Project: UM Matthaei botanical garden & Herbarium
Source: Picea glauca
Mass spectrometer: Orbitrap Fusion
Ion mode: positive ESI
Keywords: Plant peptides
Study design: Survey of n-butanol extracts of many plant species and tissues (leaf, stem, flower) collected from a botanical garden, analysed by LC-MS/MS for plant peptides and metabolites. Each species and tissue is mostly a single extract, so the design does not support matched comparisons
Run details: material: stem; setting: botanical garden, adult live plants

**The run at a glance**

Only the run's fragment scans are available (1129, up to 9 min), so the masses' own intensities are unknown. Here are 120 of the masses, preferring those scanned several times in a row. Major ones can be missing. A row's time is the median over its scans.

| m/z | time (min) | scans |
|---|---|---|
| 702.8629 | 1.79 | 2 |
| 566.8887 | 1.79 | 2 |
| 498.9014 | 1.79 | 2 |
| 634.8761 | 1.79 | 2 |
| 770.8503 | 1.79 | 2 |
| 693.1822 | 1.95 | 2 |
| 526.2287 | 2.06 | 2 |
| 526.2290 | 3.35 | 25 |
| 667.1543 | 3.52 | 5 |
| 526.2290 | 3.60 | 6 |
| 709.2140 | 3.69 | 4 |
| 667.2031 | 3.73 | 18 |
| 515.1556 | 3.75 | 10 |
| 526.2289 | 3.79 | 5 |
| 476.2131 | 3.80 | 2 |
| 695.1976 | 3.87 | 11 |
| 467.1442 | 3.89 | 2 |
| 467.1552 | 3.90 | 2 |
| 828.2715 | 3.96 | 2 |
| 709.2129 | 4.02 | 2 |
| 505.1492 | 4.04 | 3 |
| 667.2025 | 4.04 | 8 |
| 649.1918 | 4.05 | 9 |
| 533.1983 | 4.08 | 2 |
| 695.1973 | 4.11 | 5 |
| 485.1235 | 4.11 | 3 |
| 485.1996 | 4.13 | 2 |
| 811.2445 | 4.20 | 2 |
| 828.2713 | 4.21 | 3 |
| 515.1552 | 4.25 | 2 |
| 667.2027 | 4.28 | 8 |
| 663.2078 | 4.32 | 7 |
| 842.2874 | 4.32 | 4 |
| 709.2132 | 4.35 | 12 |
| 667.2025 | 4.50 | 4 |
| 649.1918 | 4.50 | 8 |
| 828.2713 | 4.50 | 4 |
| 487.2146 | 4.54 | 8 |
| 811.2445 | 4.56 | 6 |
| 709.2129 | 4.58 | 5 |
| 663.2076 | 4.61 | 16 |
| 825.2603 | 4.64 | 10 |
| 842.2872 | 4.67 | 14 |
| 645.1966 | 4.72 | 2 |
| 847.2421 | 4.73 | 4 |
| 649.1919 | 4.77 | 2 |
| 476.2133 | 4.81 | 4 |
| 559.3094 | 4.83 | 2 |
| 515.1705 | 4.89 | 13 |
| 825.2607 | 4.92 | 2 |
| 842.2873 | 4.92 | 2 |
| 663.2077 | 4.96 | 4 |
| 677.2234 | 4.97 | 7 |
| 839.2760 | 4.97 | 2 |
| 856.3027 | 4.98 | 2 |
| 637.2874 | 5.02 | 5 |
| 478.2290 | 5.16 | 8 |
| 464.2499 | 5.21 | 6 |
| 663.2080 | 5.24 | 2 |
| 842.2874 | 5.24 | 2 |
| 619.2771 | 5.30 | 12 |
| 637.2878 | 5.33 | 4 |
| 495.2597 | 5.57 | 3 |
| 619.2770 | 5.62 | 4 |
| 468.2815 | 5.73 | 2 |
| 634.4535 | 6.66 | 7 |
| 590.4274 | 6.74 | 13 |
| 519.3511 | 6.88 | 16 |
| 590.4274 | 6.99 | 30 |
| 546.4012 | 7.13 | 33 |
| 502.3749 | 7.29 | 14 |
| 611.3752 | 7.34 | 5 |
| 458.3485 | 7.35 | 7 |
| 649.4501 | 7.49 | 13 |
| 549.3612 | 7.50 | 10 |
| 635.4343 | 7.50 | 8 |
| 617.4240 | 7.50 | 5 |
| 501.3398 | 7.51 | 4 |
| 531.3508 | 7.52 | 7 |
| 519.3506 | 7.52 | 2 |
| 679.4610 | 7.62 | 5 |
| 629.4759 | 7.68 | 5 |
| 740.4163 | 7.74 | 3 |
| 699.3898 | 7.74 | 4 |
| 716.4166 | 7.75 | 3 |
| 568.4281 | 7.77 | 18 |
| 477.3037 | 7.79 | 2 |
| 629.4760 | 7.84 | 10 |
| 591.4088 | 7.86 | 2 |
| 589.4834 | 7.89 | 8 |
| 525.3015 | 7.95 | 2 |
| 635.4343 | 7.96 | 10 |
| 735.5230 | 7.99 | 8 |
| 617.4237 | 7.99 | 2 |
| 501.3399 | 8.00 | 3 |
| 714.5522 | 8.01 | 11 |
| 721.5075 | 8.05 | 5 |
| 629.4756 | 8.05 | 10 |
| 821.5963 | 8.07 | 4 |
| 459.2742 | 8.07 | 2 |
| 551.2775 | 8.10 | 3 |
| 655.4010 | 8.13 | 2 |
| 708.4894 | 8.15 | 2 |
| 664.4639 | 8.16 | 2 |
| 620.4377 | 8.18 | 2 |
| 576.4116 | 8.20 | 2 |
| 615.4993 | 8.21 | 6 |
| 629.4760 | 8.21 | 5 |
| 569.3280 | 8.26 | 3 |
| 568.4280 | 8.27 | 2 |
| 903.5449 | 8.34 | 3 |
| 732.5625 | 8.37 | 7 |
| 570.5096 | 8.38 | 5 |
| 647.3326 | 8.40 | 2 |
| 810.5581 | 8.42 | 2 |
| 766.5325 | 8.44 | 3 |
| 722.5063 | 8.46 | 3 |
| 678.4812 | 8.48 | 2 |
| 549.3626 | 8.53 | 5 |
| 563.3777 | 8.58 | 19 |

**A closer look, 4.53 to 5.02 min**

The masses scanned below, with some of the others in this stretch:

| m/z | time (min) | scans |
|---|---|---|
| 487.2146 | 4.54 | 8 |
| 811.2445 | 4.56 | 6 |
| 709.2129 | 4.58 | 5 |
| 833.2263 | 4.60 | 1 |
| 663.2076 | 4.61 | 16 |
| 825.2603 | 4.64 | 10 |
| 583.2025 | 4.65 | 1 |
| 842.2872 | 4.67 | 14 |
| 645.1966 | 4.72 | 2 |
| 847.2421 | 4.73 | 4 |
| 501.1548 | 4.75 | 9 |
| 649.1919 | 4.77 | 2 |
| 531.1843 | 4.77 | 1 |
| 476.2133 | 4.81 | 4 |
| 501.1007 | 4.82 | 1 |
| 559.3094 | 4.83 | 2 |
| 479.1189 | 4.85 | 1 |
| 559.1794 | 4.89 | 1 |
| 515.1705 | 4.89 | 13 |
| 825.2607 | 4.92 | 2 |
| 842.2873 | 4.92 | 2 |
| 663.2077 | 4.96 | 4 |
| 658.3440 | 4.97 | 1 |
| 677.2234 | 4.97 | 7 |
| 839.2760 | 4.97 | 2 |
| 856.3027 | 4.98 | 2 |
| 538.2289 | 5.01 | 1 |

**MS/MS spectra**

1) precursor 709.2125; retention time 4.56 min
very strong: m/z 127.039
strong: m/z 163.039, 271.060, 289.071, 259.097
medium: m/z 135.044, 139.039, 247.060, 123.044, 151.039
Fragment formulas: 271.060 C15H11O5+, 163.039 C9H7O3+, 127.039 C6H7O3+. Ion C36H37O15+, likely [M+H]+ of C36H36O15; structure open.

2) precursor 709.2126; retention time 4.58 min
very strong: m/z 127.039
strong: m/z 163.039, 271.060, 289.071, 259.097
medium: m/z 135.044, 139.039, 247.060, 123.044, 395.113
Assigned ions: 289.071 C15H13O6+, 271.060 C15H11O5+, 259.097 C15H15O4+, 163.039 C9H7O3+, 135.044 C8H7O2+, 127.039 C6H7O3+. Ion C36H37O15+, likely [M+H]+ of C36H36O15; structure open.

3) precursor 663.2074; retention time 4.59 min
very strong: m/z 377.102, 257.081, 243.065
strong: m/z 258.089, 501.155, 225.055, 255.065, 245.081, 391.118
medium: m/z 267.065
Peaks explained: 377.102 C22H17O6+, 257.081 C15H13O4+, 243.065 C14H11O4+. Ion C35H35O13+, likely [M+H]+ of C35H34O13; structure open.

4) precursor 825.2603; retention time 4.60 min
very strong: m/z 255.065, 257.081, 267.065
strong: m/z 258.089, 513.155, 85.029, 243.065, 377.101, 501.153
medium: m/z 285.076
Peaks explained: 267.065 C16H11O4+, 257.081 C15H13O4+, 255.065 C15H11O4+. Ion C41H45O18+, likely [M+H]+ of C41H44O18; structure open.

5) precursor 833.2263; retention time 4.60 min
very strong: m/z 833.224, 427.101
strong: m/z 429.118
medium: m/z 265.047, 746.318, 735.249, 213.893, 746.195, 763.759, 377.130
Ion formula probably C40H42NaO18+.

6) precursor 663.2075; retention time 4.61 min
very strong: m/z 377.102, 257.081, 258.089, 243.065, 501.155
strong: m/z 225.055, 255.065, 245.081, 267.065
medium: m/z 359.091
Fragments: 377.102 C22H17O6+, 257.081 C15H13O4+, 243.065 C14H11O4+. Ion C35H35O13+, likely [M+H]+ of C35H34O13; structure open.

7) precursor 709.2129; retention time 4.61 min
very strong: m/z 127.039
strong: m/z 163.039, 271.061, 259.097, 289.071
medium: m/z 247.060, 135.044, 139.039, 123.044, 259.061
Fragments: 289.071 C15H13O6+, 271.061 C15H11O5+, 259.097 C15H15O4+, 247.060 C13H11O5+, 163.039 C9H7O3+, 127.039 C6H7O3+. Ion C36H37O15+, likely [M+H]+ of C36H36O15; structure open.

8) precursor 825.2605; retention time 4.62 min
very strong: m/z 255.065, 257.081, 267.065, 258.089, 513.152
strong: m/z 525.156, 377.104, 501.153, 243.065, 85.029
Ion C41H45O18+, likely [M+H]+ of C41H44O18; structure open.

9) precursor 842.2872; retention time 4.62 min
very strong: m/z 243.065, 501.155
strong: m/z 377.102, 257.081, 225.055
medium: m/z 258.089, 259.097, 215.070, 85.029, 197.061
Fragment formulas: 501.155 C29H25O8+, 377.102 C22H17O6+, 259.097 C15H15O4+, 257.081 C15H13O4+, 243.065 C14H11O4+, 225.055 C14H9O3+. Ion C41H48NO18+, likely [M+NH4]+ of C41H44O18; structure open.
Ranked candidates for C41H44O18 [M+NH4]+:
  COc1cc(C2Oc3cc(C=Cc4cc(O)cc(OC5OC(CO)C(O)C(O)C5O)c4)ccc3OC2c2cc(O)cc(OC3OC(CO)C(O)C(O)C3O)c2)ccc1O 16%
  COc1cc(C2Oc3c(O)cc(C=Cc4cc(O)cc(OC5OC(CO)C(O)C(O)C5O)c4)cc3C2c2cc(O)cc(OC3OC(CO)C(O)C(O)C3O)c2)ccc1O 4%
  other 80%

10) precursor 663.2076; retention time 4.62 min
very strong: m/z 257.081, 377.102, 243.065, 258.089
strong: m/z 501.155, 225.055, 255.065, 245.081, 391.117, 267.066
Assigned ions: 501.155 C29H25O8+, 377.102 C22H17O6+, 257.081 C15H13O4+, 255.065 C15H11O4+, 243.065 C14H11O4+, 225.055 C14H9O3+. Ion C35H35O13+, likely [M+H]+ of C35H34O13; structure open.

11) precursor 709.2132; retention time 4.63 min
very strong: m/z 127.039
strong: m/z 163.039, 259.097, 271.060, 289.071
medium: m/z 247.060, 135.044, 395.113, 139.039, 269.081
Assigned ions: 271.060 C15H11O5+, 259.097 C15H15O4+, 163.039 C9H7O3+, 127.039 C6H7O3+. Ion C36H37O15+, likely [M+H]+ of C36H36O15; structure open.

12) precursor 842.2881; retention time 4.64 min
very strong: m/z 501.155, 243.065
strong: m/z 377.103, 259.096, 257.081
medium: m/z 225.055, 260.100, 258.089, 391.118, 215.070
Assigned product ions: 501.155 C29H25O8+, 243.065 C14H11O4+. Ion C41H48NO18+, likely [M+NH4]+ of C41H44O18; structure open.
Ranked candidates for C41H44O18 [M+NH4]+:
  COc1cc(C2Oc3cc(C=Cc4cc(O)cc(OC5OC(CO)C(O)C(O)C5O)c4)ccc3OC2c2cc(O)cc(OC3OC(CO)C(O)C(O)C3O)c2)ccc1O 16%
  COc1cc(C2Oc3c(O)cc(C=Cc4cc(O)cc(OC5OC(CO)C(O)C(O)C5O)c4)cc3C2c2cc(O)cc(OC3OC(CO)C(O)C(O)C3O)c2)ccc1O 4%
  other 80%

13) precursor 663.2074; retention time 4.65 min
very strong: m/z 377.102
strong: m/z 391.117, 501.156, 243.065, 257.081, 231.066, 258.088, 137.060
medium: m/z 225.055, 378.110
Assigned ions: 501.156 C29H25O8+, 391.117 C23H19O6+, 377.102 C22H17O6+, 243.065 C14H11O4+. Ion C35H35O13+, likely [M+H]+ of C35H34O13; structure open.

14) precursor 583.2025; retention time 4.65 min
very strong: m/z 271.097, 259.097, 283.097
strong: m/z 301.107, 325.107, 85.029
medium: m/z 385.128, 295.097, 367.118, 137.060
Fragment formulas: 271.097 C16H15O4+, 259.097 C15H15O4+. The ion is C27H35O14+. Likely class: Stilbenes.

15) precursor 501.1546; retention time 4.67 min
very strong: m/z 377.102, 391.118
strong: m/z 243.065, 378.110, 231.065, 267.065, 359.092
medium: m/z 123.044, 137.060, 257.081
Assigned product ions: 391.118 C23H19O6+, 377.102 C22H17O6+, 359.092 C22H15O5+, 267.065 C16H11O4+, 243.065 C14H11O4+, 231.065 C13H11O4+. The ion is C29H25O8+. Possibly formed in the source.

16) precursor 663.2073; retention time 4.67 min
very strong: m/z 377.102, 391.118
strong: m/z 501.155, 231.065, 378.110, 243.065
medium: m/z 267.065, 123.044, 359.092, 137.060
Peaks explained: 391.118 C23H19O6+, 377.102 C22H17O6+. Ion C35H35O13+, likely [M+H]+ of C35H34O13; structure open.

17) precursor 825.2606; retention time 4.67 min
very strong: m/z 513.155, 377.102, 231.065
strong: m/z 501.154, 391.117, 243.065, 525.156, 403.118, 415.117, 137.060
Peaks explained: 513.155 C30H25O8+, 377.102 C22H17O6+, 231.065 C13H11O4+. Ion C41H45O18+, likely [M+H]+ of C41H44O18; structure open. Likely class: 2-arylbenzofuran flavonoids.

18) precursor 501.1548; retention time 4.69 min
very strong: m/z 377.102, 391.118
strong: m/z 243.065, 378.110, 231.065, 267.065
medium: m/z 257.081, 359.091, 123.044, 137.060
Fragment formulas: 391.118 C23H19O6+, 377.102 C22H17O6+, 243.065 C14H11O4+. The ion is C29H25O8+. Possibly formed in the source.

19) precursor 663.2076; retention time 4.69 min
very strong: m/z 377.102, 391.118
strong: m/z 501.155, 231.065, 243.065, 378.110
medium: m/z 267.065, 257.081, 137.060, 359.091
Peaks explained: 501.155 C29H25O8+, 391.118 C23H19O6+, 377.102 C22H17O6+. Ion C35H35O13+, likely [M+H]+ of C35H34O13; structure open.

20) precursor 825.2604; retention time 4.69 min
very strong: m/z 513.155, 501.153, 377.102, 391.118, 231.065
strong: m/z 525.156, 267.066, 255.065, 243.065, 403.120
Assigned product ions: 513.155 C30H25O8+, 501.153 C29H25O8+. Ion C41H45O18+, likely [M+H]+ of C41H44O18; structure open. Likely class: 2-arylbenzofuran flavonoids.

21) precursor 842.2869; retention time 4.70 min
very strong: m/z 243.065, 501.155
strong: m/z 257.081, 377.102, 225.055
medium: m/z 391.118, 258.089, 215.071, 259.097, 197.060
Assigned product ions: 501.155 C29H25O8+, 243.065 C14H11O4+. Ion C41H48NO18+, likely [M+NH4]+ of C41H44O18; structure open.
Ranked candidates for C41H44O18 [M+NH4]+:
  COc1cc(C2Oc3cc(C=Cc4cc(O)cc(OC5OC(CO)C(O)C(O)C5O)c4)ccc3OC2c2cc(O)cc(OC3OC(CO)C(O)C(O)C3O)c2)ccc1O 16%
  COc1cc(C2Oc3c(O)cc(C=Cc4cc(O)cc(OC5OC(CO)C(O)C(O)C5O)c4)cc3C2c2cc(O)cc(OC3OC(CO)C(O)C(O)C3O)c2)ccc1O 4%
  other 80%

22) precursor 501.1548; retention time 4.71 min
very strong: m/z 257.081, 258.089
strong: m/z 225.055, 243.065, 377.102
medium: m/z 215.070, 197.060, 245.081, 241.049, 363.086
Fragments: 377.102 C22H17O6+, 257.081 C15H13O4+, 243.065 C14H11O4+, 225.055 C14H9O3+, 215.070 C13H11O3+, 197.060 C13H9O2+. The ion is C29H25O8+. Possibly formed in the source.

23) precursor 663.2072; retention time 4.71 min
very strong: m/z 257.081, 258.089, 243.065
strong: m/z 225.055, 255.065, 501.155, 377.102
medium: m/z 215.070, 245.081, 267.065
Fragments: 501.155 C29H25O8+, 377.102 C22H17O6+, 257.081 C15H13O4+, 255.065 C15H11O4+, 243.065 C14H11O4+, 225.055 C14H9O3+. Ion C35H35O13+, likely [M+H]+ of C35H34O13; structure open.

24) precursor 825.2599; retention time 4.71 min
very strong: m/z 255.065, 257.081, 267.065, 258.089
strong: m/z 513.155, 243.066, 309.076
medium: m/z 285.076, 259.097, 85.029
Assigned ions: 267.065 C16H11O4+, 257.081 C15H13O4+, 255.065 C15H11O4+. Ion C41H45O18+, likely [M+H]+ of C41H44O18; structure open.

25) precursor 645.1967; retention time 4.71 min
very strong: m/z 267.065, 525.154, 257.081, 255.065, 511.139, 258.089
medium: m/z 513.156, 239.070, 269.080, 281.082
Peaks explained: 525.154 C31H25O8+, 267.065 C16H11O4+. Ion C35H33O12+, likely [M+H]+ of C35H32O12; structure open.

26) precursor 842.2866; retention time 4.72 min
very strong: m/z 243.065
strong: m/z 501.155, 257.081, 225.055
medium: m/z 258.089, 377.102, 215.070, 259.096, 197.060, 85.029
Assigned product ions: 501.155 C29H25O8+, 257.081 C15H13O4+, 243.065 C14H11O4+. Ion C41H48NO18+, likely [M+NH4]+ of C41H44O18; structure open.
Ranked candidates for C41H44O18 [M+NH4]+:
  COc1cc(C2Oc3cc(C=Cc4cc(O)cc(OC5OC(CO)C(O)C(O)C5O)c4)ccc3OC2c2cc(O)cc(OC3OC(CO)C(O)C(O)C3O)c2)ccc1O 16%
  COc1cc(C2Oc3c(O)cc(C=Cc4cc(O)cc(OC5OC(CO)C(O)C(O)C5O)c4)cc3C2c2cc(O)cc(OC3OC(CO)C(O)C(O)C3O)c2)ccc1O 4%
  other 80%

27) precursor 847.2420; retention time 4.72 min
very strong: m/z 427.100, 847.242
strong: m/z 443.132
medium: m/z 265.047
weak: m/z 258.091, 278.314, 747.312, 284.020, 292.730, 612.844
Elutes with scan 9, and together they fit one molecule, C41H44O18, as [M+NH4]+ there and [M+Na]+ here. The ion is then C41H44NaO18+.

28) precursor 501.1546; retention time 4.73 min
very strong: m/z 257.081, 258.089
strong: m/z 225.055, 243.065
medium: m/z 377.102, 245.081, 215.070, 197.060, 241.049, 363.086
Assigned ions: 377.102 C22H17O6+, 257.081 C15H13O4+, 243.065 C14H11O4+, 225.055 C14H9O3+. The ion is C29H25O8+. Possibly formed in the source.

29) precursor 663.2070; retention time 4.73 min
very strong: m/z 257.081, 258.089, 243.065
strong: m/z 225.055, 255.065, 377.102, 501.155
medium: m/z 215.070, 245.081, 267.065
Assigned product ions: 501.155 C29H25O8+, 377.102 C22H17O6+, 257.081 C15H13O4+, 255.065 C15H11O4+, 243.065 C14H11O4+, 225.055 C14H9O3+. Ion C35H35O13+, likely [M+H]+ of C35H34O13; structure open.

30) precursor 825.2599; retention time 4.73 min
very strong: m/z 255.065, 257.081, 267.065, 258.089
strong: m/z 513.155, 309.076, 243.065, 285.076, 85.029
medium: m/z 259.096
Fragments: 257.081 C15H13O4+, 255.065 C15H11O4+. Ion C41H45O18+, likely [M+H]+ of C41H44O18; structure open.

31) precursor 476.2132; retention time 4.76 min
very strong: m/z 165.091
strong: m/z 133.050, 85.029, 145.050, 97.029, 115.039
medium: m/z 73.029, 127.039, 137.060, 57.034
Assigned product ions: 165.091 C10H13O2+, 145.050 C6H9O4+, 133.050 C5H9O4+, 115.039 C5H7O3+, 97.029 C5H5O2+, 85.029 C4H5O2+. Ion C21H34NO11+, likely [M+NH4]+ of C21H30O11; structure open. Likely class: Organooxygen compounds.
Ranked candidates for C21H30O11 [M+NH4]+:
  Gein, C=CCc1ccc(OC2OC(COC3OCC(O)C(O)C3O)C(O)C(O)C2O)c(OC)c1 44%
  other 56%

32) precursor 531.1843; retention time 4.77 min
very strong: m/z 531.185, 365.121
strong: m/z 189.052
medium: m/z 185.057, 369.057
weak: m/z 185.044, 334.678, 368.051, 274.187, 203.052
Fragment formulas: 369.057 C17H14NaO8+, 365.121 C16H22NaO8+, 189.052 C9H10NaO3+, 185.057 C10H10NaO2+. Ion C25H32NaO11+, likely [M+Na]+ of C25H32O11; structure open.

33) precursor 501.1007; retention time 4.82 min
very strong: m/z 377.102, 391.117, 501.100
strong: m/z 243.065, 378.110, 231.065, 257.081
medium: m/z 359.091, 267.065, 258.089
Assigned product ions: 377.102 C20H18NaO6+, 243.065 C14H11O4+, 231.065 C13H11O4+. Ion formula probably C22H22NaO12+.
Ranked candidates for C22H22O12 [M+Na]+:
  Rhamnetin 3-galactoside, COc1cc(O)c2c(=O)c(OC3OC(CO)C(O)C(O)C3O)c(-c3ccc(O)c(O)c3)oc2c1 6%
  Nepitrin, COc1c(OC2OC(CO)C(O)C(O)C2O)cc2oc(-c3ccc(O)c(O)c3)cc(=O)c2c1O 5%
  other 89%

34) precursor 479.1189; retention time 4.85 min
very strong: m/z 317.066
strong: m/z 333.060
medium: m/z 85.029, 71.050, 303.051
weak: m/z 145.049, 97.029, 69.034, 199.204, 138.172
Fragment formulas: 333.060 C16H13O8+, 317.066 C16H13O7+, 85.029 C4H5O2+. The ion is C22H23O12+. Likely class: Flavonoids.

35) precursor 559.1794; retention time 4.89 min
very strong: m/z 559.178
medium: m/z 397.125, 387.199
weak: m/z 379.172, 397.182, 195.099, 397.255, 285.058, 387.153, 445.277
Neutral losses: C6H10O5 to 397.125. Peaks explained: 397.125 C20H22NaO7+, 379.172 C18H28NaO7+, 285.058 C10H14NaO8+, 195.099 C9H16NaO3+. Ion C26H32NaO12+, likely [M+Na]+ of C26H32O12; structure open.

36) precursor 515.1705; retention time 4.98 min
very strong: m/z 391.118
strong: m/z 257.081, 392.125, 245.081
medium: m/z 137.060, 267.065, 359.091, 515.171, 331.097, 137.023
Fragment formulas: 391.118 C23H19O6+, 257.081 C15H13O4+, 245.081 C14H13O4+. Ion C30H27O8+, likely [M+H]+ of C30H26O8; structure open. Likely class: 2-arylbenzofuran flavonoids.

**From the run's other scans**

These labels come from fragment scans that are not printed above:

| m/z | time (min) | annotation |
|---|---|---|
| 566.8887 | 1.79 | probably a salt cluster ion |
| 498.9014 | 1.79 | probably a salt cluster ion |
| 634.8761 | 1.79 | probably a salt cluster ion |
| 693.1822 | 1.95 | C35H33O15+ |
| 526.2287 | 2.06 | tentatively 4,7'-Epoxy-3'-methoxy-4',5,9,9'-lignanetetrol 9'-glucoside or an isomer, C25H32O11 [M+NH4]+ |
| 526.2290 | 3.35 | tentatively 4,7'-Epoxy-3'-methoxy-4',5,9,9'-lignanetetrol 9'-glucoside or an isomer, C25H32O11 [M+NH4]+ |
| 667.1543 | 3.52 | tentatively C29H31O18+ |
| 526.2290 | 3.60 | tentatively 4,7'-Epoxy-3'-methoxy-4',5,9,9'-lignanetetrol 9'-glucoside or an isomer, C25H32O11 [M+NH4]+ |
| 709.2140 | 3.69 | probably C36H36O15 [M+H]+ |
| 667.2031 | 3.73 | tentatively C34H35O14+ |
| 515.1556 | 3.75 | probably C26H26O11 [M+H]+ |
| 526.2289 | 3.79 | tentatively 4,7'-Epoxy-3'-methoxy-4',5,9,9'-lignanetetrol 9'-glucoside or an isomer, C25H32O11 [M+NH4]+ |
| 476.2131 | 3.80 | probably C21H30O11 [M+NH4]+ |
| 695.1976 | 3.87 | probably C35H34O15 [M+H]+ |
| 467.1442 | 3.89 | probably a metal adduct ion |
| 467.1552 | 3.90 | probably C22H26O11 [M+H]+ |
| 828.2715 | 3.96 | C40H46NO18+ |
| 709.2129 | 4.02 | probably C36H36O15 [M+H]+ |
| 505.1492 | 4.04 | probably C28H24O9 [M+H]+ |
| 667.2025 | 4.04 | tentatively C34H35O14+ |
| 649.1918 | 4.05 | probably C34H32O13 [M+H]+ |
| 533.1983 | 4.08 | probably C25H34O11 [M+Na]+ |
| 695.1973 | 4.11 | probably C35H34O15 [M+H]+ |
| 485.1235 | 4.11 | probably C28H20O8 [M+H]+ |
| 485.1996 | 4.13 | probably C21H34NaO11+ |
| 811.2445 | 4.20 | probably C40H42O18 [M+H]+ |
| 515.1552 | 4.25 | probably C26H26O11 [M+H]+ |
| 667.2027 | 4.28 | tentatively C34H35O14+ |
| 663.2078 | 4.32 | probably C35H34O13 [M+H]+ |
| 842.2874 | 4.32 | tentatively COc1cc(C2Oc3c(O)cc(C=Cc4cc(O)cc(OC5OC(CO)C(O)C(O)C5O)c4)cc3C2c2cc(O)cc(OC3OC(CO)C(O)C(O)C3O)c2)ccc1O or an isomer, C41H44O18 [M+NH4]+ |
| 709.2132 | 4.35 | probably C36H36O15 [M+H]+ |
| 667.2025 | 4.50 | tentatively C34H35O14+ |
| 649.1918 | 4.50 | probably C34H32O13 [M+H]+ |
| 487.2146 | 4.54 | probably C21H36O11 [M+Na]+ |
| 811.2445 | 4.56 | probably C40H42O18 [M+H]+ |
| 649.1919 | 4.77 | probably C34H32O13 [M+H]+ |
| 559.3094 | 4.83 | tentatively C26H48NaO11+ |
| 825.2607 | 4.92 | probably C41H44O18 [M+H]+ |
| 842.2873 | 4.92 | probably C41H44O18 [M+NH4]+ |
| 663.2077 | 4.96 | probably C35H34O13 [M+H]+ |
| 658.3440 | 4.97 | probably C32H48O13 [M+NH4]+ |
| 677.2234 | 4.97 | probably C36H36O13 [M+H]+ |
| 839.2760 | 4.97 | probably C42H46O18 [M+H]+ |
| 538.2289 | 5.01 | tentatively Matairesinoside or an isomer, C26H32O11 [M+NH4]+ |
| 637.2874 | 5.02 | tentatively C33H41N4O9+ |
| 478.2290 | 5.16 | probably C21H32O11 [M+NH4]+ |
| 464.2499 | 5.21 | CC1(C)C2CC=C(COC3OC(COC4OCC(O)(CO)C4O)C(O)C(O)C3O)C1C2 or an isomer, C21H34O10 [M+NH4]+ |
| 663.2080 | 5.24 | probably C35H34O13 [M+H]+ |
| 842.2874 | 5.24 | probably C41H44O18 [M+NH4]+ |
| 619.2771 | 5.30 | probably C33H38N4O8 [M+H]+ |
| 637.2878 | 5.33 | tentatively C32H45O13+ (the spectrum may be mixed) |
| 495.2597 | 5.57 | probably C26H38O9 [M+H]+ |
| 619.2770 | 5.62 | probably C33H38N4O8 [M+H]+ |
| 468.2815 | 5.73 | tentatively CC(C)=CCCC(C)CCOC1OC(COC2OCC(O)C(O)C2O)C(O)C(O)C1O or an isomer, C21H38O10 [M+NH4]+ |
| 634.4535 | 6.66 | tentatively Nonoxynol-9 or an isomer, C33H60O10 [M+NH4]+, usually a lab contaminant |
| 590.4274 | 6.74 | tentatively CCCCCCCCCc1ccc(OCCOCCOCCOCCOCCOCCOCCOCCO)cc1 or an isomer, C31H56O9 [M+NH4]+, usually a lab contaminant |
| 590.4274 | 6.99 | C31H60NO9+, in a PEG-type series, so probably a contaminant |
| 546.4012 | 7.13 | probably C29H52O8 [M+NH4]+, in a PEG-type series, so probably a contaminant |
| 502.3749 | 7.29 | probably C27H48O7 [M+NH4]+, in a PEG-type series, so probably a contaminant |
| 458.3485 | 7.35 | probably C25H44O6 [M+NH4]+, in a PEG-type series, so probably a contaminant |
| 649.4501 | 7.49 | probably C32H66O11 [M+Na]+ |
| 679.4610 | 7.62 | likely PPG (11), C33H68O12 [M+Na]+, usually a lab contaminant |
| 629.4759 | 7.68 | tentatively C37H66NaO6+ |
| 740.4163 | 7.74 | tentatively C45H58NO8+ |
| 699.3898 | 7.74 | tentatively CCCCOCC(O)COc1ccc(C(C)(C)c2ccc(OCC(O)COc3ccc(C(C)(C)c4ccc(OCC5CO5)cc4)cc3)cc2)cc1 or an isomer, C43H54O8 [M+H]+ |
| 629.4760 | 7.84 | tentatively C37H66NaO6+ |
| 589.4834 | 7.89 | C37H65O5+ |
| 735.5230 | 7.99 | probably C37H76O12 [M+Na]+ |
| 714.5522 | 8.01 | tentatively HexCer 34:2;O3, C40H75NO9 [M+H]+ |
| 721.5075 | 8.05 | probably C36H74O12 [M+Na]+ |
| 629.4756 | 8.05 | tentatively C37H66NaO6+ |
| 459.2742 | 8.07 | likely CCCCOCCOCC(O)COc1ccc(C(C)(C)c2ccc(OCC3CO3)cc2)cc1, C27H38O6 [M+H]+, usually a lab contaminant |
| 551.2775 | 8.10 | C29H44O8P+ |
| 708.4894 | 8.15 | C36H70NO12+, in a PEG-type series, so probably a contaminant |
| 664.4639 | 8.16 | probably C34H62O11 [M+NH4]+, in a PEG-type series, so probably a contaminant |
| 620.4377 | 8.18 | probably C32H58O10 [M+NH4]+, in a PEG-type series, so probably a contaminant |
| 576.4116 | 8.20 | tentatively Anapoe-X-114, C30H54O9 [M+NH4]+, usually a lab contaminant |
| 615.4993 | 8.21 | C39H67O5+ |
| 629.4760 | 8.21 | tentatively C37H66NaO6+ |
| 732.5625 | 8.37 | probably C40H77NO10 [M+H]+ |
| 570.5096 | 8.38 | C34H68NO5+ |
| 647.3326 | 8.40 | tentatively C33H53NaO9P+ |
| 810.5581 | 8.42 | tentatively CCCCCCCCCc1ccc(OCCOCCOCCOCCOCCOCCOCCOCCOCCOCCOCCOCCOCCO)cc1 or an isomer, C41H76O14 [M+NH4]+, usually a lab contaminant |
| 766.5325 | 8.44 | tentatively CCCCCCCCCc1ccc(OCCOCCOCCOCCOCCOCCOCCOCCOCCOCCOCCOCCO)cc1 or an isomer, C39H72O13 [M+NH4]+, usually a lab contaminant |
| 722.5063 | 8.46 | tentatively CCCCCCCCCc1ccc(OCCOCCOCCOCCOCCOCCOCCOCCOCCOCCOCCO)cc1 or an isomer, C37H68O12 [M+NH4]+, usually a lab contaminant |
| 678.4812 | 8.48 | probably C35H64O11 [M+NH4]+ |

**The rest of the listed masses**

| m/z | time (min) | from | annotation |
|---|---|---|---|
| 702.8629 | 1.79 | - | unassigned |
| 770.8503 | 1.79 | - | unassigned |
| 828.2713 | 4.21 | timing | probably [M+NH4]+ of the molecule that gives 811.2445 (C40H42O18) |
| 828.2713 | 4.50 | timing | probably [M+NH4]+ of the molecule that gives 811.2445 (C40H42O18) |
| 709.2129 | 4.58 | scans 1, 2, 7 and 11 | probably C36H36O15 [M+H]+ |
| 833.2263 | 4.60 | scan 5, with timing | probably [M+Na]+ of the molecule that gives 811.2445 (C40H42O18) |
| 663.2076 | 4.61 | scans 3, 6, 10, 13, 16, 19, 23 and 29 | probably C35H34O13 [M+H]+ |
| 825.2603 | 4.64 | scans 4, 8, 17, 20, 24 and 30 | probably C41H44O18 [M+H]+ |
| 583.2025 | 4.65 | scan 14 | C27H35O14+ |
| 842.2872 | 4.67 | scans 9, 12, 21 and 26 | probably C41H44O18 [M+NH4]+ |
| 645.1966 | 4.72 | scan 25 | probably C35H32O12 [M+H]+ |
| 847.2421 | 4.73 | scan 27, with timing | probably [M+Na]+ of the molecule that gives 842.2872 (C41H44O18) |
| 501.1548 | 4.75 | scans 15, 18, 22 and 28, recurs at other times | C29H25O8+ (perhaps background, or a peak's tail) |
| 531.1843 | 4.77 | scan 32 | probably C25H32O11 [M+Na]+ |
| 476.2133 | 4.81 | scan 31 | probably C21H30O11 [M+NH4]+ |
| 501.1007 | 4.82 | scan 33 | tentatively C22H22NaO12+ |
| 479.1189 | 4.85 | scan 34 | C22H23O12+ |
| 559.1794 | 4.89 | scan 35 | probably C26H32O12 [M+Na]+ |
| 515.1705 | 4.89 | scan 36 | probably C30H26O8 [M+H]+ |
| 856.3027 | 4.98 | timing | probably [M+NH4]+ of the molecule that gives 839.2760 (C42H46O18) |
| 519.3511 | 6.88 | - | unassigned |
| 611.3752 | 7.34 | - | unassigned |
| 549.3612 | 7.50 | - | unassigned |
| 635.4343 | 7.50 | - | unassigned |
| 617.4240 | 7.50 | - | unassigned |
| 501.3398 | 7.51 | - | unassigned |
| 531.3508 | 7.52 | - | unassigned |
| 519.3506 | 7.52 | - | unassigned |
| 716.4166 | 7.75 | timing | probably [M+NH4]+ of the molecule that gives 699.3898 (C43H54O8) |
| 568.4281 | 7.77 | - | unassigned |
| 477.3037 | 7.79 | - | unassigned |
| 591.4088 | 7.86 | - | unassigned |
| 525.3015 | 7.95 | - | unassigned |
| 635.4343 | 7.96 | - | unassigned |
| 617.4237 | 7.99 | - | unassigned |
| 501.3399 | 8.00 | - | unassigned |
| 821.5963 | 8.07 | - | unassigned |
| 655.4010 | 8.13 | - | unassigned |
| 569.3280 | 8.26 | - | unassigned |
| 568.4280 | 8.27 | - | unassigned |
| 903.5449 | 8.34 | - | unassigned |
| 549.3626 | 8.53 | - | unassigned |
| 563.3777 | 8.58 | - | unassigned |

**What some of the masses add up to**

- At 4.20 min, 2 masses probably come from one molecule, C40H42O18: 811.2445 [M+H]+ and 828.2713 [M+NH4]+.
- At 4.56 min, 3 masses probably come from one molecule, C40H42O18: 811.2445 [M+H]+, 833.2263 [M+Na]+ and 828.2713 [M+NH4]+.
- At 4.67 min, 2 masses probably come from one molecule, C41H44O18: 842.2872 [M+NH4]+ and 847.2421 [M+Na]+.
- At 4.97 min, 2 masses probably come from one molecule, C42H46O18: 839.2760 [M+H]+ and 856.3027 [M+NH4]+.
- At 7.74 min, 2 masses probably come from one molecule, tentatively CCCCOCC(O)COc1ccc(C(C)(C)c2ccc(OCC(O)COc3ccc(C(C)(C)c4ccc(OCC5CO5)cc4)cc3)cc2)cc1 or an isomer (C43H54O8): 699.3898 [M+H]+ and 716.4166 [M+NH4]+.